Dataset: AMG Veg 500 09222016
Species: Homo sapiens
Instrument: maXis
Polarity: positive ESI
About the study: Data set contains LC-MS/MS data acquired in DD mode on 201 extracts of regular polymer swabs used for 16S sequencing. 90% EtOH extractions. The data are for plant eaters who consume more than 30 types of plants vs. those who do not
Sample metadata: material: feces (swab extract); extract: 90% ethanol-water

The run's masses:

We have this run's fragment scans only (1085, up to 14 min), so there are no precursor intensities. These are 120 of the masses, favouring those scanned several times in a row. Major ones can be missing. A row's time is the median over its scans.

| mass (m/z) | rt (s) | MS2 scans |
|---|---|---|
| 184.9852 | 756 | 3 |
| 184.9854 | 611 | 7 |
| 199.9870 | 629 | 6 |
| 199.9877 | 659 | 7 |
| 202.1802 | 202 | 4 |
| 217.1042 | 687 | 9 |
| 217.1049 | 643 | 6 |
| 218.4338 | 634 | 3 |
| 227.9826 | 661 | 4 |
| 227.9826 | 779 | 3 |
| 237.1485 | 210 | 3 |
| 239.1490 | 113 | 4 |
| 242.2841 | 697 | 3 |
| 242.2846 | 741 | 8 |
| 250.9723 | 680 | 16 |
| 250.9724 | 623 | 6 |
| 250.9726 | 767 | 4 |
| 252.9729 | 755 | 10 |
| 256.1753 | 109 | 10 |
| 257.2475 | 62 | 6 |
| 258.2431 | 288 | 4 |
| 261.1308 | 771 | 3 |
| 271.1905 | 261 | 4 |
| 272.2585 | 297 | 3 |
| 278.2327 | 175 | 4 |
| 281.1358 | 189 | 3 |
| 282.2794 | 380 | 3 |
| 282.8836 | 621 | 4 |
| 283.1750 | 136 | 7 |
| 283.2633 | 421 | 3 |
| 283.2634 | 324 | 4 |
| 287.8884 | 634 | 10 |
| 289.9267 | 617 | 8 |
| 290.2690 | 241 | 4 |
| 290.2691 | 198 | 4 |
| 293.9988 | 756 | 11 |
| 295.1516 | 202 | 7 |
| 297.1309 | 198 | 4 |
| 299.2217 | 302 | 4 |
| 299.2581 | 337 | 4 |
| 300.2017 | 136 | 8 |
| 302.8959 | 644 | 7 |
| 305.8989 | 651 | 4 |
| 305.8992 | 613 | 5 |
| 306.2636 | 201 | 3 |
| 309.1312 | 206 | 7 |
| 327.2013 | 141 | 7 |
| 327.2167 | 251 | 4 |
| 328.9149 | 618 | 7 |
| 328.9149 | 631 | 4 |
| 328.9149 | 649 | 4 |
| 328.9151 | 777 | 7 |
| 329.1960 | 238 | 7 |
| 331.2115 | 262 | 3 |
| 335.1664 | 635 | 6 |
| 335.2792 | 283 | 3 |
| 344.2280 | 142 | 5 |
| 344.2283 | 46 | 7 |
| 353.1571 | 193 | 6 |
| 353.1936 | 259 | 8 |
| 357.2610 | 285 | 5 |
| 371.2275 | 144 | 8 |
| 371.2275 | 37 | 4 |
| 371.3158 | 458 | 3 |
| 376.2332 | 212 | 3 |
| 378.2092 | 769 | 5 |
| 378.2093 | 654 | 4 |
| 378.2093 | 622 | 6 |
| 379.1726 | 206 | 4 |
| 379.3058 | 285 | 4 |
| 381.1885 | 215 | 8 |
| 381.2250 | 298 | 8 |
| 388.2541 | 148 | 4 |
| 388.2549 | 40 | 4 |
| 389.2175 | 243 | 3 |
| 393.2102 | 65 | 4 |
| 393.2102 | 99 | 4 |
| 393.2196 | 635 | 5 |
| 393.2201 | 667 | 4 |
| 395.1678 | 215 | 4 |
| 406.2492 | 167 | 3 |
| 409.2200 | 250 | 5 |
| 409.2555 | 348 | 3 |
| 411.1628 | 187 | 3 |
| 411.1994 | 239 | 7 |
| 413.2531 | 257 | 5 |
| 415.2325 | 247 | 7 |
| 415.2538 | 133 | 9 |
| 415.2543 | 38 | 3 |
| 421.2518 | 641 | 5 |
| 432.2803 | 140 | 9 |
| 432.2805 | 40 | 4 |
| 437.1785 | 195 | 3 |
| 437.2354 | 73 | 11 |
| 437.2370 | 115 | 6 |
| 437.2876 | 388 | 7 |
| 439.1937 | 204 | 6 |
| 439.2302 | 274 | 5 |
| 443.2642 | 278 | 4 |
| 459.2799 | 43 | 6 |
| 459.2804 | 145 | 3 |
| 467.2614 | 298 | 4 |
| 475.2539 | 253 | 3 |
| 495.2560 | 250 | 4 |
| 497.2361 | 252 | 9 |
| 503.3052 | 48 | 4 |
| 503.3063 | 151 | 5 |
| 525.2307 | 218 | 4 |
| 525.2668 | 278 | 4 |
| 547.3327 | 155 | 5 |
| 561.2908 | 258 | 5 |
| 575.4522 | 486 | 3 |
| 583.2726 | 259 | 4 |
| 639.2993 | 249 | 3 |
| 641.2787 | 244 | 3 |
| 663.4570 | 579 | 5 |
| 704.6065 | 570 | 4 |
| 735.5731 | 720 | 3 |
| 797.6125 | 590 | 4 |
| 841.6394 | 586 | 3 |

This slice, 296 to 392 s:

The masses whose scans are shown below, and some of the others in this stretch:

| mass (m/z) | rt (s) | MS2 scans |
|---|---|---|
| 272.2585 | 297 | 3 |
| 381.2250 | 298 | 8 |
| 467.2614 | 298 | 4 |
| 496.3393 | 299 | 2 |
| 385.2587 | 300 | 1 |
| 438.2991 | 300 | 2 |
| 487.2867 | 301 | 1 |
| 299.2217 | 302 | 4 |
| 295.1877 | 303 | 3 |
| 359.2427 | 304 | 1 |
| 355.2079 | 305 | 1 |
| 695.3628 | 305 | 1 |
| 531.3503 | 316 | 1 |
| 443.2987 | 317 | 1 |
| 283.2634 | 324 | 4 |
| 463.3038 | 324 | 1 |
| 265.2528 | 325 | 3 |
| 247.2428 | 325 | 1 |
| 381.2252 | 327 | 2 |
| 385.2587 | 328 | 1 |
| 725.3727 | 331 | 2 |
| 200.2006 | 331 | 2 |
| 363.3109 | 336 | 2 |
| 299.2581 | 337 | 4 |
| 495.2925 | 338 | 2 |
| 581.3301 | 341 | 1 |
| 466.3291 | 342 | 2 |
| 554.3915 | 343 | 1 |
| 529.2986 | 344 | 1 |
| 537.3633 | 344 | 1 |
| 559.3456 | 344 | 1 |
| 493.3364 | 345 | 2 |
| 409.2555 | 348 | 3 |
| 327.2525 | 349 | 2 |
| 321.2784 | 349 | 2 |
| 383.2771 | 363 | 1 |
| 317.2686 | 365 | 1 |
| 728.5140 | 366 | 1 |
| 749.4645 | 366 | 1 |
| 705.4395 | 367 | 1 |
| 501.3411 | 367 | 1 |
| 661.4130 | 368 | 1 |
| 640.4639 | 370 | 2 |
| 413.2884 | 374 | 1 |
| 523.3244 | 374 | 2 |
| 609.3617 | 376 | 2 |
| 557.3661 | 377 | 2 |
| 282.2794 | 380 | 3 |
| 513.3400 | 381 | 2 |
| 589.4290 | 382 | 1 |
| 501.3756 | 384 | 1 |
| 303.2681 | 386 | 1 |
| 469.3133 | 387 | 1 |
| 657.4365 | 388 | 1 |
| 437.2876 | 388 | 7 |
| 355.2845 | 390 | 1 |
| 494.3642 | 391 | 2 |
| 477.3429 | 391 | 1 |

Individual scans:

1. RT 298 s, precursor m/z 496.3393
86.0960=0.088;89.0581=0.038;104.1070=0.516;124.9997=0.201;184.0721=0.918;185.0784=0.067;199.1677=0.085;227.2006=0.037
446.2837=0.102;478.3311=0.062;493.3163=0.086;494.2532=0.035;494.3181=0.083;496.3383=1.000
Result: [M+H]+ of LPC 16:0, C24H50NO7P (rule-based lipid annotation).
Peak formulas, by exact mass: 86.0960 = C5H12N+ | 104.1070 = C5H14NO+ | 124.9997 = C2H6O4P+ | 184.0721 = C5H15NO4P+ | 199.1677 = C12H23O2+ | 496.3383 = C24H51NO7P+ precursor

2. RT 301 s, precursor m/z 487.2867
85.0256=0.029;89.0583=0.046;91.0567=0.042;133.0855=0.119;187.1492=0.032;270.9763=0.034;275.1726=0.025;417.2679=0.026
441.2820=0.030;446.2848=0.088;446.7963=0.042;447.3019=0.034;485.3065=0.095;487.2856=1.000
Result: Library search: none. No formula scored well. By mass alone: 133.0855 C6H13O3+.

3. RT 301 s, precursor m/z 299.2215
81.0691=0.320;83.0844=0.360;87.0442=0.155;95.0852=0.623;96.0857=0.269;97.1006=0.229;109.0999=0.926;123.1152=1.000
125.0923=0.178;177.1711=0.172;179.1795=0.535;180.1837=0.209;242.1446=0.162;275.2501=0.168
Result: Likely formula C17H30O4 ([M+H]+, ion C17H31O4+). This scan alone may not settle the call. Estimated probability 0.79.
Peak formulas, by exact mass: 81.0691 = C6H9+ | 83.0844 = C6H11+ | 87.0442 = C4H7O2+ | 95.0852 = C7H11+ | 97.1006 = C7H13+ | 109.0999 = C8H13+ | 123.1152 = C9H15+

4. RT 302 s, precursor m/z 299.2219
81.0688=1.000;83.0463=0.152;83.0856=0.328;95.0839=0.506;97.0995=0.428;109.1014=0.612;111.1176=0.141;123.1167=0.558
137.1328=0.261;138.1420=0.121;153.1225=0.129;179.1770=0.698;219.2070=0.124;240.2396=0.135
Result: Tentative composition C17H31O4+. This scan alone may not settle the call.

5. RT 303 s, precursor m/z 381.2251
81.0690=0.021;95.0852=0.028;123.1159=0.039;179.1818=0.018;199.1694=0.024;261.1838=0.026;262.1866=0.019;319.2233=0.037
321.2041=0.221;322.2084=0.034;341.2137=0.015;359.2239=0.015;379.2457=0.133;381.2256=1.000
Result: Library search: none. No formula scored well. By mass alone: 123.1159 C9H15+, 95.0852 C7H11+, 81.0690 C6H9+.

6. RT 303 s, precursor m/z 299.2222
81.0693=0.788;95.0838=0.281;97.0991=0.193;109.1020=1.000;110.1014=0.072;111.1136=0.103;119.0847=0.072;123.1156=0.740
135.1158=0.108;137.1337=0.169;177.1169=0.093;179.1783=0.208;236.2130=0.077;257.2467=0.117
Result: Tentative composition C17H31O4+. This scan alone may not settle the call.

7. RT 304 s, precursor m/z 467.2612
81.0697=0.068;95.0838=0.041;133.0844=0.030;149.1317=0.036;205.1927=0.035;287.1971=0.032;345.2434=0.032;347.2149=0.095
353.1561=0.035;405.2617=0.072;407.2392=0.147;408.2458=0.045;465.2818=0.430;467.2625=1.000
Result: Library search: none. No formula scored well. By mass alone: 149.1317 C11H17+, 81.0697 C6H9+.

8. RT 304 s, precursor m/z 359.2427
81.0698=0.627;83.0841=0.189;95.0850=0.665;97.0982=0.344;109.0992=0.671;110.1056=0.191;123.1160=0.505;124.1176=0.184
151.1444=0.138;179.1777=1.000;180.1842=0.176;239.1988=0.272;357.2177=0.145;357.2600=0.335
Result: Tentative composition C19H35O6+. Another ion of the same compound would help confirm this. Estimated probability 0.62.
Peak formulas, by exact mass: 81.0698 = C6H9+ | 83.0841 = C6H11+ | 95.0850 = C7H11+ | 123.1160 = C9H15+ | 179.1777 = C13H23+ | 239.1988 = C15H27O2+

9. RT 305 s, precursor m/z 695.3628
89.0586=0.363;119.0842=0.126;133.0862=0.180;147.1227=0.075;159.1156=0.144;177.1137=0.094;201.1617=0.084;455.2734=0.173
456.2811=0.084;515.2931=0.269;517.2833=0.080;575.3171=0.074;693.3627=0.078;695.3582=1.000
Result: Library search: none. No formula scored well. By mass alone: 159.1156 C12H15+, 147.1227 C5H15N4O+.

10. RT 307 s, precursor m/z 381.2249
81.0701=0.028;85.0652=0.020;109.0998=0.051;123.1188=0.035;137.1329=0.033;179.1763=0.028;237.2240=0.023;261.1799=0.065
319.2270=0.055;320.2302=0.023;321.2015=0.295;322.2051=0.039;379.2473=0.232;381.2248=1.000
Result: Tentative composition C19H34NaO6+. This scan alone may not settle the call.

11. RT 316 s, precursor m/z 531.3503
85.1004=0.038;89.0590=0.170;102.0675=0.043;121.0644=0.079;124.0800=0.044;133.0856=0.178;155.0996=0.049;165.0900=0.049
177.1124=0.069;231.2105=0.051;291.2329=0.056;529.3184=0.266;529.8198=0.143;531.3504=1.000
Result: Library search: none. No formula scored well. By mass alone: 133.0856 C6H13O3+, 121.0644 C8H9O+, 89.0590 C4H9O2+, 85.1004 C6H13+.

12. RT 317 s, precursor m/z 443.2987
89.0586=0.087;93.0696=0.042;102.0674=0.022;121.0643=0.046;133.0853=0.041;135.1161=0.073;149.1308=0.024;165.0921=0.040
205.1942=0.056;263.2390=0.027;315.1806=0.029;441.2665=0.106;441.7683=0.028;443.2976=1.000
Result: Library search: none. No formula scored well. By mass alone: 135.1161 C10H15+, 133.0853 C6H13O3+, 121.0643 C8H9O+, 93.0696 C7H9+.

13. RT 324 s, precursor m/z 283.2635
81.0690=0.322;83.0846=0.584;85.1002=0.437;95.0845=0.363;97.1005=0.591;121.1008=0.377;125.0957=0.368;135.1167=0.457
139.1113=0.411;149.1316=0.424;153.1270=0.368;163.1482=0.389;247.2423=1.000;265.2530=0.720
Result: Composition C18H35O2+; not identified further. Estimated probability 1.00.
Peak formulas, by exact mass: 81.0690 = C6H9+ | 83.0846 = C6H11+ | 85.1002 = C6H13+ | 95.0845 = C7H11+ | 97.1005 = C7H13+ | 121.1008 = C9H13+ | 125.0957 = C8H13O+ | 135.1167 = C10H15+ | 139.1113 = C9H15O+ | 149.1316 = C11H17+ | 153.1270 = C10H17O+

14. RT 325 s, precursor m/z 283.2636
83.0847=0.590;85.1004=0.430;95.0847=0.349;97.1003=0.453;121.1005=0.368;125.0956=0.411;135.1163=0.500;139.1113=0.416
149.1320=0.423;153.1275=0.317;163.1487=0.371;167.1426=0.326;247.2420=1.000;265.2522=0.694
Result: Composition C18H35O2+; not identified further. Estimated probability 1.00.
Peak formulas, by exact mass: 83.0847 = C6H11+ | 85.1004 = C6H13+ | 95.0847 = C7H11+ | 97.1003 = C7H13+ | 121.1005 = C9H13+ | 125.0956 = C8H13O+ | 135.1163 = C10H15+ | 139.1113 = C9H15O+ | 149.1320 = C11H17+ | 167.1426 = C11H19O+

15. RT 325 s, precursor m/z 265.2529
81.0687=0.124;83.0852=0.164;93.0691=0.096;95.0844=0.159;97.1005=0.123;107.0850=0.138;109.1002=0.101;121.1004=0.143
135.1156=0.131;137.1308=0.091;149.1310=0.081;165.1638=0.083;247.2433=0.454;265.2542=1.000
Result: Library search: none. No formula scored well. By mass alone: 135.1156 C10H15+, 121.1004 C9H13+, 109.1002 C8H13+, 107.0850 C8H11+, 97.1005 C7H13+, 95.0844 C7H11+, 93.0691 C7H9+, 83.0852 C6H11+.

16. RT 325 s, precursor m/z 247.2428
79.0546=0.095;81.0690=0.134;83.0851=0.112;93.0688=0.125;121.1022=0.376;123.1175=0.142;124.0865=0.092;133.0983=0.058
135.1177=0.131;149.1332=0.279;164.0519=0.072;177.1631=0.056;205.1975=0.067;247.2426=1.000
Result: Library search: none. No formula scored well. By mass alone: 83.0851 C6H11+, 81.0690 C6H9+.

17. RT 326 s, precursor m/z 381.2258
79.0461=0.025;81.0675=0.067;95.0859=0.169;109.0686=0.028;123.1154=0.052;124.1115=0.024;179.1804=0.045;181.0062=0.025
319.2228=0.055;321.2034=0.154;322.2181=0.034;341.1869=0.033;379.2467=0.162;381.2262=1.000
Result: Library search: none. No formula scored well. Neutral losses: C2H4O2 to 321.2034. By mass alone: 124.1115 C8H14N+.

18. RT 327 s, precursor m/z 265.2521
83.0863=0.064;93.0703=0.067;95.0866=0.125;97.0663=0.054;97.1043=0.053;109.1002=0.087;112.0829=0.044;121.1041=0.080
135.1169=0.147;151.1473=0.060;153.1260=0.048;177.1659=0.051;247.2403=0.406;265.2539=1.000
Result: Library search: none. No formula scored well. Neutral losses: H2O to 247.2403. By mass alone: 151.1473 C11H19+, 109.1002 C8H13+.

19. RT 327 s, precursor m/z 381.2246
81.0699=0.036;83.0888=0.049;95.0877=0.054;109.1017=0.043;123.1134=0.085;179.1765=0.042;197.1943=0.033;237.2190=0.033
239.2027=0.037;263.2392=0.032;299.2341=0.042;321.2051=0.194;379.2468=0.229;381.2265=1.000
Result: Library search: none. No formula scored well. By mass alone: 81.0699 C6H9+.

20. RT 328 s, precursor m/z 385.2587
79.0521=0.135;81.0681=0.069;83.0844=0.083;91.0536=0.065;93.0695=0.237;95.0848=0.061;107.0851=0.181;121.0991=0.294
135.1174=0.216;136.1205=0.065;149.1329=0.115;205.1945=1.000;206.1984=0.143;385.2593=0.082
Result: Likely formula C21H36O6 ([M+H]+, ion C21H37O6+). This scan alone may not settle the call. Estimated probability 0.80.
Peak formulas, by exact mass: 83.0844 = C6H11+ | 91.0536 = C7H7+ | 93.0695 = C7H9+ | 95.0848 = C7H11+ | 107.0851 = C8H11+ | 205.1945 = C15H25+ | 385.2593 = C21H37O6+ precursor

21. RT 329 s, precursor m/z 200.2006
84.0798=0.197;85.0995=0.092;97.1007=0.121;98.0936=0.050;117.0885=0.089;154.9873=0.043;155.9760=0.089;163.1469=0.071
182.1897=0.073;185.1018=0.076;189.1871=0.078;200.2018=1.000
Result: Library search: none. No formula scored well. Neutral losses: H2O to 182.1897. By mass alone: 97.1007 C7H13+, 84.0798 C5H10N+.

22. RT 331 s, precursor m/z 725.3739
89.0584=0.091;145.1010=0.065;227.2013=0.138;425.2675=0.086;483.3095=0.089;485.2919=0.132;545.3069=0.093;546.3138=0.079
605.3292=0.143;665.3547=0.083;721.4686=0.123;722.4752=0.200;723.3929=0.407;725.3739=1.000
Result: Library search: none. No formula scored well. Neutral losses: C6H12O6 to 545.3069.

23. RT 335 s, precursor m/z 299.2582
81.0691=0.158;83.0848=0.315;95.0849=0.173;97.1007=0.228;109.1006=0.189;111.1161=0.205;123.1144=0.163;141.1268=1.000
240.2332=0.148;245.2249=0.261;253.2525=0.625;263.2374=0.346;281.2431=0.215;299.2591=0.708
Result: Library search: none. No formula scored well. Neutral losses: CH2O2 to 253.2525, 3 H2O to 245.2249. By mass alone: 141.1268 C9H17O+, 111.1161 C8H15+, 109.1006 C8H13+, 97.1007 C7H13+, 95.0849 C7H11+, 83.0848 C6H11+, 81.0691 C6H9+.

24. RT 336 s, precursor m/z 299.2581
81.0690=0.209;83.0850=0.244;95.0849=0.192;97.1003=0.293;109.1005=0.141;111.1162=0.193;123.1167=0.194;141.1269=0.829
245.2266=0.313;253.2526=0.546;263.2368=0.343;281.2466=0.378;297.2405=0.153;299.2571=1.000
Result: Likely formula C18H34O3 ([M+H]+, ion C18H35O3+). Estimated probability 0.89. Likely class: Fatty Acyls.
Peak formulas, by exact mass: 81.0690 = C6H9+ | 83.0850 = C6H11+ | 95.0849 = C7H11+ | 97.1003 = C7H13+ | 109.1005 = C8H13+ | 111.1162 = C8H15+ | 123.1167 = C9H15+ | 141.1269 = C9H17O+ | 281.2466 = C18H33O2+ | 299.2571 = C18H35O3+ precursor
Ranked candidates for C18H34O3 [M+H]+: 10-Oxooctadecanoic acid, CCCCCCCCC(=O)CCCCCCCCC(=O)O, p=0.26 | FA 18:1+1O, CCCCCCCCC1OC1CCCCCCCC(=O)O, p=0.05 | none of these, p=0.69

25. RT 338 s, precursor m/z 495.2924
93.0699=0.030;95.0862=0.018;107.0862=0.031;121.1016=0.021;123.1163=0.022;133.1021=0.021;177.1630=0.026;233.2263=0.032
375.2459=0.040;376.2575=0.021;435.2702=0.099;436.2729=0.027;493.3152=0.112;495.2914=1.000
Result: Tentative composition C25H44NaO8+. This scan alone may not settle the call.

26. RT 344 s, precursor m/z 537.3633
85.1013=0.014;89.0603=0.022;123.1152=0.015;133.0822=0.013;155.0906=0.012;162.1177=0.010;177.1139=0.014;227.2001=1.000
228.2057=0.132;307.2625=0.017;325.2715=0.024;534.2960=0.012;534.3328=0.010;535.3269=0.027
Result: Composition C27H53O10+; not identified further. Estimated probability 0.93.
Peak formulas, by exact mass: 227.2001 = C14H27O2+

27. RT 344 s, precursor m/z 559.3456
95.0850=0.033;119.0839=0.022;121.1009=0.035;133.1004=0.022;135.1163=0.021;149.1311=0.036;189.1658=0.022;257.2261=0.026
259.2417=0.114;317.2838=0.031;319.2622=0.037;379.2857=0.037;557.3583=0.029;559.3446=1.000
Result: Composition C27H52NaO10+; not identified further. Another ion of the same compound would help confirm this.

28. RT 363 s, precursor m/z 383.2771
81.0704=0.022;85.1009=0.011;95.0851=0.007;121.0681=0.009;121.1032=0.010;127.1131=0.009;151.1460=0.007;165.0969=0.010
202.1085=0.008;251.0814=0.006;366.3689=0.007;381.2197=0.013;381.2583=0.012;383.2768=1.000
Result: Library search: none. No formula scored well. By mass alone: 95.0851 C7H11+, 85.1009 C6H13+.

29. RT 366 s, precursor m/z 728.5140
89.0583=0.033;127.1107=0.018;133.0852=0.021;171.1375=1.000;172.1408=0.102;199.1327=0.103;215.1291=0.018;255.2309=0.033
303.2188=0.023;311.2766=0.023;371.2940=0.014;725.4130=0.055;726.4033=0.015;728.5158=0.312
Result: Likely formula C36H70O13 ([M+NH4]+, ion C36H74NO13+). Estimated probability 0.97.
Peak formulas, by exact mass: 171.1375 = C10H19O2+ | 199.1327 = C11H19O3+ | 728.5158 = C36H74NO13+ precursor
Ranked candidates for C36H70O13 [M+NH4]+: CCCCCCCC(=O)OCCOCCOCCOCCOCCOCCOCCOCCOCCOCCOC(=O)CCCCCCC, p=0.45 | CCCCCCCC(=O)OCCOCCOCCOCCOCCOCCOCCOCCOCCOCCOC(=O)C(CC)CCCC, p=0.15 | CCCCC(CC)C(=O)OCCOCCOCCOCCOCCOCCOCCOCCOCCOCCOC(=O)C(CC)CCCC, p=0.04 | none of these, p=0.36

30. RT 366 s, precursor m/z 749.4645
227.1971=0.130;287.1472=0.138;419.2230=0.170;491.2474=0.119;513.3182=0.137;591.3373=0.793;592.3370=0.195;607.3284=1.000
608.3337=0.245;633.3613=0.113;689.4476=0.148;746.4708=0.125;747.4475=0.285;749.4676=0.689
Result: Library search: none. No formula scored well.

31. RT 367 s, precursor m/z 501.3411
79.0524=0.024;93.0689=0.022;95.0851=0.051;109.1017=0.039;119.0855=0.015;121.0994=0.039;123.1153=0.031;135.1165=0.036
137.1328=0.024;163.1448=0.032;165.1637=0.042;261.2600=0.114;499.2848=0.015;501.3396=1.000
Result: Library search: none. No formula scored well. By mass alone: 135.1165 C10H15+, 95.0851 C7H11+, 93.0689 C7H9+.

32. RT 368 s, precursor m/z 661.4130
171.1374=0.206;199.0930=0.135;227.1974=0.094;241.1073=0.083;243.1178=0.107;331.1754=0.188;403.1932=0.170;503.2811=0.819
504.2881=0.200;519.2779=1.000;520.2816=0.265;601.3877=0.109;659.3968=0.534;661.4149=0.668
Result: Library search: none. No formula scored well. Neutral losses: C2H4O2 to 601.3877. By mass alone: 171.1374 C10H19O2+.

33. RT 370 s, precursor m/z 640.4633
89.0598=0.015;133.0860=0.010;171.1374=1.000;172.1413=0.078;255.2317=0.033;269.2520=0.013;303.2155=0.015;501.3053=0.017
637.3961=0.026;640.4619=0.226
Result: Likely formula C32H62O11 ([M+NH4]+, ion C32H66NO11+). Estimated probability 0.96. Likely class: Fatty Acyls.
Peak formulas, by exact mass: 171.1374 = C10H19O2+ | 640.4619 = C32H66NO11+ precursor
Ranked candidates for C32H62O11 [M+NH4]+: CCCCCCCC(=O)OCCOCCOCCOCCOCCOCCOCCOCCOC(=O)CCCCCCC, p=0.49 | CCCCCCCC(=O)OCCOCCOCCOCCOCCOCCOCCOCCOC(=O)C(CC)CCCC, p=0.05 | none of these, p=0.46

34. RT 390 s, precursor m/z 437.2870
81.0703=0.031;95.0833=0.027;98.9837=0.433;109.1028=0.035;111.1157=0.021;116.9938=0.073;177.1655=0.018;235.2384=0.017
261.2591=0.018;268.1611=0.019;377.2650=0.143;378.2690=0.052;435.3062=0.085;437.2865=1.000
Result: Likely formula C23H42O6 ([M+Na]+, ion C23H42NaO6+). Estimated probability 0.95.
Peak formulas, by exact mass: 81.0703 = C6H9+ | 111.1157 = C8H15+ | 377.2650 = C21H38NaO4+ | 437.2865 = C23H42NaO6+ precursor
Ranked candidates for C23H42O6 [M+Na]+: CCCCCCCCCCCCCCC(OC(C)=O)C(COC(C)=O)OC(C)=O (in silico), p=0.07 | methyl 9,10-diacetyloxyoctadecanoate, CCCCCCCCC(OC(C)=O)C(CCCCCCCC(=O)OC)OC(C)=O, p=0.05 | CCCCCCCCCCCCCC(CC(COC(C)=O)OC(C)=O)OC(C)=O (in silico), p=0.03 | none of these, p=0.85

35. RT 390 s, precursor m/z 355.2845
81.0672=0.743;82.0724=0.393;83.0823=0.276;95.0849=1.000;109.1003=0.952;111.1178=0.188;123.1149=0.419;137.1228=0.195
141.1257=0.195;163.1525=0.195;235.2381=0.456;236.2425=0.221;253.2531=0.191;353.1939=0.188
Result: Composition C21H39O4+; not identified further. Much of the strong signal is not assigned to this ion.

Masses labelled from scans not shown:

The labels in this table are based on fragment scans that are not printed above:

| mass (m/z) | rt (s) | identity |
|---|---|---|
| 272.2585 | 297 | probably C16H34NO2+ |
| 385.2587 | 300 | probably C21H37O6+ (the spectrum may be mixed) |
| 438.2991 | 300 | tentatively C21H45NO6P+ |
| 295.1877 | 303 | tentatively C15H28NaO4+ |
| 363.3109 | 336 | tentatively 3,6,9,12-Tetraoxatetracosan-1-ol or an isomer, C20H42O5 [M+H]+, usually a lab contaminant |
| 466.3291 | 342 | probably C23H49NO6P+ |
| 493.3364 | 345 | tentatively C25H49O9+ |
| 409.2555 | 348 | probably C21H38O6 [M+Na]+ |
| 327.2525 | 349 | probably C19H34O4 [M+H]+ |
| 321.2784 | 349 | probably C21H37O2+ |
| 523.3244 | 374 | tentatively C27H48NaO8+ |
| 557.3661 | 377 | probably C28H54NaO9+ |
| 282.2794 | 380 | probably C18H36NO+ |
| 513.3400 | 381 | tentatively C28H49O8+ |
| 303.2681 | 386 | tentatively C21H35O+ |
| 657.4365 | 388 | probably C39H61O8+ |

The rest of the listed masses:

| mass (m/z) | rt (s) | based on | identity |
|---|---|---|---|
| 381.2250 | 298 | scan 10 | tentatively C19H34NaO6+ |
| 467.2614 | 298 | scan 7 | unlabelled |
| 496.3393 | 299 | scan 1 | LPC 16:0, C24H50NO7P [M+H]+ |
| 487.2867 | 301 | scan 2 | unlabelled |
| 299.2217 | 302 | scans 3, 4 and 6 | probably C17H30O4 [M+H]+ |
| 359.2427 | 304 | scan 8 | tentatively C19H35O6+ |
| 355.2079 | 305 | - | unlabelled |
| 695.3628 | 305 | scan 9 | unlabelled |
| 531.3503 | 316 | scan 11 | unlabelled |
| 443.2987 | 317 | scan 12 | unlabelled |
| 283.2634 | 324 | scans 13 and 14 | C18H35O2+ |
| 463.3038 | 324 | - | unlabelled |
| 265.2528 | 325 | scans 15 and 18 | unlabelled |
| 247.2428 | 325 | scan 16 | unlabelled |
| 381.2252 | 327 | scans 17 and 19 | unlabelled |
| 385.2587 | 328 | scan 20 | probably C21H36O6 [M+H]+ |
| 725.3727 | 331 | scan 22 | unlabelled |
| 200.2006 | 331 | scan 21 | unlabelled |
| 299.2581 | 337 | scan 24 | probably C18H34O3 [M+H]+ |
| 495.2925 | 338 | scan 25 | tentatively C25H44NaO8+ |
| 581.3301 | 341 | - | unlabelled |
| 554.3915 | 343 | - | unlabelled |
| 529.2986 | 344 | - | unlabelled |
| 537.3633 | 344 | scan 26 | C27H53O10+ |
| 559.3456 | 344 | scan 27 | probably C27H52NaO10+ |
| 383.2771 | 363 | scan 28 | unlabelled |
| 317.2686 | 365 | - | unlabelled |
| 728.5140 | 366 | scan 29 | probably C36H70O13 [M+NH4]+ |
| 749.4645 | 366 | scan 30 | unlabelled |
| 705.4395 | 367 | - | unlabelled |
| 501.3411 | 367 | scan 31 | unlabelled |
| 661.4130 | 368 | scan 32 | unlabelled |
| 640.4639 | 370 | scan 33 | probably C32H62O11 [M+NH4]+ |
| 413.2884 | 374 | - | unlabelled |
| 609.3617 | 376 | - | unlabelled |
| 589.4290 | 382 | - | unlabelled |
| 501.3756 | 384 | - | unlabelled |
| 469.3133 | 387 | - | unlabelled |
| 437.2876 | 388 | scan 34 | probably C23H42O6 [M+Na]+ |
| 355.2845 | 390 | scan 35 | probably C21H39O4+ (the spectrum may be mixed) |
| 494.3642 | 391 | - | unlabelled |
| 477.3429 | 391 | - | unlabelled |